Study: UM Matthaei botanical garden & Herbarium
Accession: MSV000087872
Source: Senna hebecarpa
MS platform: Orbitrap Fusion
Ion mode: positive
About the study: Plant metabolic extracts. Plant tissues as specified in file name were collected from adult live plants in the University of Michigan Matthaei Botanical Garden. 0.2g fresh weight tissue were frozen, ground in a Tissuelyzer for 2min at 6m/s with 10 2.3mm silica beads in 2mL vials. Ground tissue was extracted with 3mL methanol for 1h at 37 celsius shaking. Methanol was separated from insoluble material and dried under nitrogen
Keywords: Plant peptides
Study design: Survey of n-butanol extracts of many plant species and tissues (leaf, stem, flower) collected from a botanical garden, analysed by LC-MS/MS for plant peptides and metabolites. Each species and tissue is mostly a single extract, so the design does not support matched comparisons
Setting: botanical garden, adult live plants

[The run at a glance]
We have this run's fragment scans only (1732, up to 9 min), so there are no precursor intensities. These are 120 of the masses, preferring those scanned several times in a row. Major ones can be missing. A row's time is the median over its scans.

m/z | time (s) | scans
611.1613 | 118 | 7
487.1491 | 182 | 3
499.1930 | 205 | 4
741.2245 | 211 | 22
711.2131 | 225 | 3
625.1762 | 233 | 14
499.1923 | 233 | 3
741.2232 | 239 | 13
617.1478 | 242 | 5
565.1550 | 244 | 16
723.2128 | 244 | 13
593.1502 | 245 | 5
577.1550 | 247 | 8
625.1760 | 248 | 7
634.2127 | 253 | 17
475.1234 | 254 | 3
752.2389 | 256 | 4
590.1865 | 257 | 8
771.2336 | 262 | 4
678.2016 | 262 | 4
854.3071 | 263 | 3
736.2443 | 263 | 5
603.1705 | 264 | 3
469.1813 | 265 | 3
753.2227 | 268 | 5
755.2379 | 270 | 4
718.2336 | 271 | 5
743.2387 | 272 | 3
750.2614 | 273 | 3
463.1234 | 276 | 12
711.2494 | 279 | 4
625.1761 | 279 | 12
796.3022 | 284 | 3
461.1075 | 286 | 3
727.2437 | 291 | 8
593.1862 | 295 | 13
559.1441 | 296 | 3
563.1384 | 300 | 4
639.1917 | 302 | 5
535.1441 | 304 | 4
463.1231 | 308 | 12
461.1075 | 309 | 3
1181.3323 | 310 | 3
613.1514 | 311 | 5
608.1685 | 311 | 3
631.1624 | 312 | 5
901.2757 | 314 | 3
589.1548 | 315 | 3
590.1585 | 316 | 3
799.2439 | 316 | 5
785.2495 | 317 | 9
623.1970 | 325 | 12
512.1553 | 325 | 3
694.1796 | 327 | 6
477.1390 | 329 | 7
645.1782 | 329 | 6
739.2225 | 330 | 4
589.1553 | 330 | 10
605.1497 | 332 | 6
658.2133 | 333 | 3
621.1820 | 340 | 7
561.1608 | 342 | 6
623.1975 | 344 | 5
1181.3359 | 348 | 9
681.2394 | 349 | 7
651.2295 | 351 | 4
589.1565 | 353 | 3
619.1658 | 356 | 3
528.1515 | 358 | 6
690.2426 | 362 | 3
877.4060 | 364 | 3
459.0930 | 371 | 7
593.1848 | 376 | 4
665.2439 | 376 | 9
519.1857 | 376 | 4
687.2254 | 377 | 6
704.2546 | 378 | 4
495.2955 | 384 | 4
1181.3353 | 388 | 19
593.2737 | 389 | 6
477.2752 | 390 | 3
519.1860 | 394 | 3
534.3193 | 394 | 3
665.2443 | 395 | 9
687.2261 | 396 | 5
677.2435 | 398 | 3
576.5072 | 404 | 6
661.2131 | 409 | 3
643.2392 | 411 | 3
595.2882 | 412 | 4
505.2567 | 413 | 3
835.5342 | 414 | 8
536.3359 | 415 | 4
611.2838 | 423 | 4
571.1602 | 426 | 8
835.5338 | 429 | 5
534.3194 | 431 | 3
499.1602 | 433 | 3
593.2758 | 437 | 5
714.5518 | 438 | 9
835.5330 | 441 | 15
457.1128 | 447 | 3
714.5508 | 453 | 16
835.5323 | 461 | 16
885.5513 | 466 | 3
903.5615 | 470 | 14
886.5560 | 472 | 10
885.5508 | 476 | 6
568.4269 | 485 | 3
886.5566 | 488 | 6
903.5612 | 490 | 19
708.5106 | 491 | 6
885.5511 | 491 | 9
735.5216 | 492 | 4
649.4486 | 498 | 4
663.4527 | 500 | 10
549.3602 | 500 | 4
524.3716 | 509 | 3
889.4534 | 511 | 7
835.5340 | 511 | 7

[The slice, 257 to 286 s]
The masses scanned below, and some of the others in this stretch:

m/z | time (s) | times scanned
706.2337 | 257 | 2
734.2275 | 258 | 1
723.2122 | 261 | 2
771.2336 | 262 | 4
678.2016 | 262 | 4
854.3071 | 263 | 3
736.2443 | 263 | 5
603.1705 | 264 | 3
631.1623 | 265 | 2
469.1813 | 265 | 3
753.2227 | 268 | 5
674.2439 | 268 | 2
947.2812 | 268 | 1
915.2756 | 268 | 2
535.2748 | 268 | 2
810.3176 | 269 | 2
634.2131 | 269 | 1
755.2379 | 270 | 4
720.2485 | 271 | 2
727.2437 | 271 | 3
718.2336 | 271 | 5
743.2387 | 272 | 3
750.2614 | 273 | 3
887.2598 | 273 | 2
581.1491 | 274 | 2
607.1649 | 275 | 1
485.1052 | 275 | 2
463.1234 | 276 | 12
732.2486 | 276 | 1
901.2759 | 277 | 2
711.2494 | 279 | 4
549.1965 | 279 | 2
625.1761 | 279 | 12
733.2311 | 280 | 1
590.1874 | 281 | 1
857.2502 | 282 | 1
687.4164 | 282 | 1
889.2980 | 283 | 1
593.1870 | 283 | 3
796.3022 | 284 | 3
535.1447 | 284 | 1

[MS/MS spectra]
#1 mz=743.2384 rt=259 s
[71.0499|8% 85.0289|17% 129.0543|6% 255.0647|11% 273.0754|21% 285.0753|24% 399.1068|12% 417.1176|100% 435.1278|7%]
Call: Likely formula C33H42O19 ([M+H]+, ion C33H43O19+).

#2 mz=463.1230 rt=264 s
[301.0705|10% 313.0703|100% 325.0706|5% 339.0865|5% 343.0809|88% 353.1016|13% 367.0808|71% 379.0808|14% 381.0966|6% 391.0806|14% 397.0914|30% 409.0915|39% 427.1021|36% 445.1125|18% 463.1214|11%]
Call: The ion is C22H23O11+. Possibly formed in the source.

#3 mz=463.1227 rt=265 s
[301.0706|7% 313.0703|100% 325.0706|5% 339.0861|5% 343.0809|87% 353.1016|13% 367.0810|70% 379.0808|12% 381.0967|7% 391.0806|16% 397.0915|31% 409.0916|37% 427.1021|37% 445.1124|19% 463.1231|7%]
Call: The ion is C22H23O11+. Likely class: Flavonoids. Possibly formed in the source.

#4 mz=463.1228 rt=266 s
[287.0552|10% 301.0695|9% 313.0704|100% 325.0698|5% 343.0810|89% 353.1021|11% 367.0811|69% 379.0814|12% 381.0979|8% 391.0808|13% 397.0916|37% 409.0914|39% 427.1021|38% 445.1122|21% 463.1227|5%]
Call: The ion is C22H23O11+. Possibly formed in the source.

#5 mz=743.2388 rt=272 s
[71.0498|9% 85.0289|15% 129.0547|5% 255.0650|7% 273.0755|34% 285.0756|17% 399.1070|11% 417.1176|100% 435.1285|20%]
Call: Fragments: 435.1285 C21H23O10+, 417.1176 C21H21O9+, 399.1070 C21H19O8+, 285.0756 C16H13O5+, 273.0755 C15H13O5+, 85.0289 C4H5O2+. Likely formula C33H42O19 ([M+H]+, ion C33H43O19+).

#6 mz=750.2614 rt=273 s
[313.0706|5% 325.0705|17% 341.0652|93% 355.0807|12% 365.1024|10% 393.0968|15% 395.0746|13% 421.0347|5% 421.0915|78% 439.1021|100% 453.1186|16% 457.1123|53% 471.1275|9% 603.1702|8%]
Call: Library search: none. Formula candidates: C35H44NO17+ 0.72. Top candidate: [M+NH4]+ of C35H40O17.

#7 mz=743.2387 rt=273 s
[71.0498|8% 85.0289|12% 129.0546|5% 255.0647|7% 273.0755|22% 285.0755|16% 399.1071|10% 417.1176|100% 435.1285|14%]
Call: Fragment formulas: 435.1285 C21H23O10+, 417.1176 C21H21O9+, 285.0755 C16H13O5+, 273.0755 C15H13O5+. Likely formula C33H42O19 ([M+H]+, ion C33H43O19+).

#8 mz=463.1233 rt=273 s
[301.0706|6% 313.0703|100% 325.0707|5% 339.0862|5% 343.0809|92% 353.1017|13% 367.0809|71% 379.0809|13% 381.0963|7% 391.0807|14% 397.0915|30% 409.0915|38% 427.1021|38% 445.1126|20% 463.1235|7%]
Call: The ion is C22H23O11+. Likely class: Flavonoids.

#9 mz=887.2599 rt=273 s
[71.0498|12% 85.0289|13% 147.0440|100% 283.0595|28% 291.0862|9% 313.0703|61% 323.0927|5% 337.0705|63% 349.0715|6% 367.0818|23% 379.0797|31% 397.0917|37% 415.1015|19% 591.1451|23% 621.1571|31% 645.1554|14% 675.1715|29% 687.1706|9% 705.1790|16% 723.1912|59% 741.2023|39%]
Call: Likely formula C42H46O21 ([M+H]+, ion C42H47O21+). Likely class: Flavonoids.

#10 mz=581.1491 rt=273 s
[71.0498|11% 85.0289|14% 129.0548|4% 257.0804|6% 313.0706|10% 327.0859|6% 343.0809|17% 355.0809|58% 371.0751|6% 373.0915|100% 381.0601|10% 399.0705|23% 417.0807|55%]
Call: Ion formula probably C26H29O15+.

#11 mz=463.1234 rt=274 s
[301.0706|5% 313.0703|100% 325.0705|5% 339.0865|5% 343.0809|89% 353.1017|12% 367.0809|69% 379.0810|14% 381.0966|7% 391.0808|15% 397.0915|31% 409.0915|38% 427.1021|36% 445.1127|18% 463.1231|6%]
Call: Fragment formulas: 409.0915 C22H17O8+, 367.0809 C20H15O7+, 343.0809 C18H15O7+, 313.0703 C17H13O6+. The ion is C22H23O11+.

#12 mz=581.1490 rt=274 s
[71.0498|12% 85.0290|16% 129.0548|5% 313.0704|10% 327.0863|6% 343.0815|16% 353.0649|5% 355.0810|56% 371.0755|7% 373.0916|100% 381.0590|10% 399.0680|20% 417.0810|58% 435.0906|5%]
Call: Fragment formulas: 417.0810 C20H17O10+, 373.0916 C19H17O8+. Ion formula probably C26H29O15+.

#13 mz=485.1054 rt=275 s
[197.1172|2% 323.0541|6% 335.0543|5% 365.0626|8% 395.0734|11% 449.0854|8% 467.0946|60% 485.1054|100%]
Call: [M+Na]+ of C22H22O11; probably Isoscoparin, COc1cc(-c2cc(=O)c3c(O)c(C4OC(CO)C(O)C(O)C4O)c(O)cc3o2)ccc1O or a near isomer.
Possible structures for C22H22O11 [M+Na]+ (probability): Isoscoparin, COc1cc(-c2cc(=O)c3c(O)c(C4OC(CO)C(O)C(O)C4O)c(O)cc3o2)ccc1O, p=9% | Swertiajaponin, COc1cc2oc(-c3ccc(O)c(O)c3)cc(=O)c2c(O)c1C1OC(CO)C(O)C(O)C1O, p=4% | not listed, p=87%

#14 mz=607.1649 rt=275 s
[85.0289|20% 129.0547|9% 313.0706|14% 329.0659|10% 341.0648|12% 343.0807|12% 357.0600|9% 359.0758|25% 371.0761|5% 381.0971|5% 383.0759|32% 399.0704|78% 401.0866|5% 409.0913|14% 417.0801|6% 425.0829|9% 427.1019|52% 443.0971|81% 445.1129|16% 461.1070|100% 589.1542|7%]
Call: The ion is C28H31O15+. Likely class: Flavonoids.

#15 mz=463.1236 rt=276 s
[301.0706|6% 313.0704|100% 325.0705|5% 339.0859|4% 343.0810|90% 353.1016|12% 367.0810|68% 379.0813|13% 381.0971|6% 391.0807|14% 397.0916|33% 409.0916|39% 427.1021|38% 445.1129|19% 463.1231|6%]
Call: Appears at about the same time as scan 13, and together they fit one molecule, C22H22O11, as [M+Na]+ there and [M+H]+ here. That would make the ion C22H23O11+.

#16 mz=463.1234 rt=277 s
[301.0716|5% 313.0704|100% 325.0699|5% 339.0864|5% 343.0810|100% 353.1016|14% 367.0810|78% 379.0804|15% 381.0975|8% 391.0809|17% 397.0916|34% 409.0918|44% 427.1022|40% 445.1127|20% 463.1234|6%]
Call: Elutes with scan 13, and the two masses fit one molecule, C22H22O11, as [M+Na]+ there and [M+H]+ here. That would make the ion C22H23O11+.

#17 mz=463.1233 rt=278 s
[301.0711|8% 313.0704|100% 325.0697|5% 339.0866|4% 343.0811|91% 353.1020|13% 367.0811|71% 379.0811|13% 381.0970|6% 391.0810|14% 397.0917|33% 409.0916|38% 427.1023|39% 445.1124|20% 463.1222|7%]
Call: Comes out with scan 13, and together they fit one molecule, C22H22O11, as [M+Na]+ there and [M+H]+ here. The ion is then C22H23O11+.

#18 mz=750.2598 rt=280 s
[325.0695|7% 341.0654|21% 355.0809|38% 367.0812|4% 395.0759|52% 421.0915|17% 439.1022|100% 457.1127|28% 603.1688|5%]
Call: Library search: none. Formula candidates: C35H44NO17+ 0.75. Top candidate: [M+NH4]+ of C35H40O17. Under C35H44NO17+: fragment formulas: 439.1022 C23H19O9+, 395.0759 C21H15O8+.

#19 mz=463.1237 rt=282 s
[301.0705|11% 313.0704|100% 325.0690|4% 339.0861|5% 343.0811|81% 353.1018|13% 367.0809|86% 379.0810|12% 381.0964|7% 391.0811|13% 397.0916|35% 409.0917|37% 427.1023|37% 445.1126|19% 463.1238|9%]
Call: Appears at about the same time as scan 13, and the two masses fit one molecule, C22H22O11, as [M+Na]+ there and [M+H]+ here. The ion is then C22H23O11+.

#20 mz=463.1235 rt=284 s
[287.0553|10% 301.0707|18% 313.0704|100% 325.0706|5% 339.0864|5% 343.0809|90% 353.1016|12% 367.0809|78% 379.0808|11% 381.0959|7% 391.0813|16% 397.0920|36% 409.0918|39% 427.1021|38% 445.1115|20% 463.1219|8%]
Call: Comes out with scan 13, and together they fit one molecule, C22H22O11, as [M+Na]+ there and [M+H]+ here. The ion is then C22H23O11+.

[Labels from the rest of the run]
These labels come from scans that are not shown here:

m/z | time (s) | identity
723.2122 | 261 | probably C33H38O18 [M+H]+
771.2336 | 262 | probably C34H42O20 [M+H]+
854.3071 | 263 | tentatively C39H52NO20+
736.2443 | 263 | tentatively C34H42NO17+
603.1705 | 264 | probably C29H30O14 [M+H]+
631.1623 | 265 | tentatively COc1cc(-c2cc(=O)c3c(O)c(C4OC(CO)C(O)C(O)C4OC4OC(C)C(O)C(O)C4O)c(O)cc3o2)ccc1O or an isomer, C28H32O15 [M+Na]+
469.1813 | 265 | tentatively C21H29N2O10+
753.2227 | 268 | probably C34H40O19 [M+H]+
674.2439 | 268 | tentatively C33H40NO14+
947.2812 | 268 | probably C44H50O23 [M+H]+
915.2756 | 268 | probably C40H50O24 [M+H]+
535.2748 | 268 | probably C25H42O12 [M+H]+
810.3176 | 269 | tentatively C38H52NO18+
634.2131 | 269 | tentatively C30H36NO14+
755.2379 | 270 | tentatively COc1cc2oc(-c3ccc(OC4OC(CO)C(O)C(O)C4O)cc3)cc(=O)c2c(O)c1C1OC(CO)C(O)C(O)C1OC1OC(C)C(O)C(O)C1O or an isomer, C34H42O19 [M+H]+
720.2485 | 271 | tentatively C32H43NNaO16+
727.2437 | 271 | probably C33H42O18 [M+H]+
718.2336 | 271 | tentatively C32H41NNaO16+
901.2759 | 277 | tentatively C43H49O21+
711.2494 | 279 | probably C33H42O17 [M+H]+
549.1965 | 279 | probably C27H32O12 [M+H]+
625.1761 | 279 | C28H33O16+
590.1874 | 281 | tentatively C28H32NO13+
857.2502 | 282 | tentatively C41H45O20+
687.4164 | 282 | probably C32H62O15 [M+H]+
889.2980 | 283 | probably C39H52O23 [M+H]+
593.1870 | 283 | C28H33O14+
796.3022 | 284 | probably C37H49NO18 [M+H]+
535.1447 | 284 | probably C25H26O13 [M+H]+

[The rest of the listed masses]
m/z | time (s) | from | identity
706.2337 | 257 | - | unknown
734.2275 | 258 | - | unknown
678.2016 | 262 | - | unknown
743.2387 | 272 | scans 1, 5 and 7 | probably C33H42O19 [M+H]+
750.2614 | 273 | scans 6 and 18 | unknown
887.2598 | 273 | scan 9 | probably C42H46O21 [M+H]+
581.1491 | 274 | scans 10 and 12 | tentatively C26H29O15+
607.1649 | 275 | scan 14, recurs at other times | C28H31O15+ (perhaps background, or a peak's tail)
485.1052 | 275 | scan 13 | likely Isoscoparin or an isomer, C22H22O11 [M+Na]+
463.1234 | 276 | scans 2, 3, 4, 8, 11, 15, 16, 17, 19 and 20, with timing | probably [M+H]+ of the molecule that gives 485.1052 (likely Isoscoparin or an isomer)
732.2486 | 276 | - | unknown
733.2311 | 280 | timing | probably [M+Na]+ of the molecule that gives 711.2494 (C33H42O17)

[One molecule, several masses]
- At 275 s, 2 masses probably come from one molecule, likely Isoscoparin or an isomer (C22H22O11): 485.1052 [M+Na]+ and 463.1234 [M+H]+.
- At 279 s, 2 masses probably come from one molecule, C33H42O17: 711.2494 [M+H]+ and 733.2311 [M+Na]+.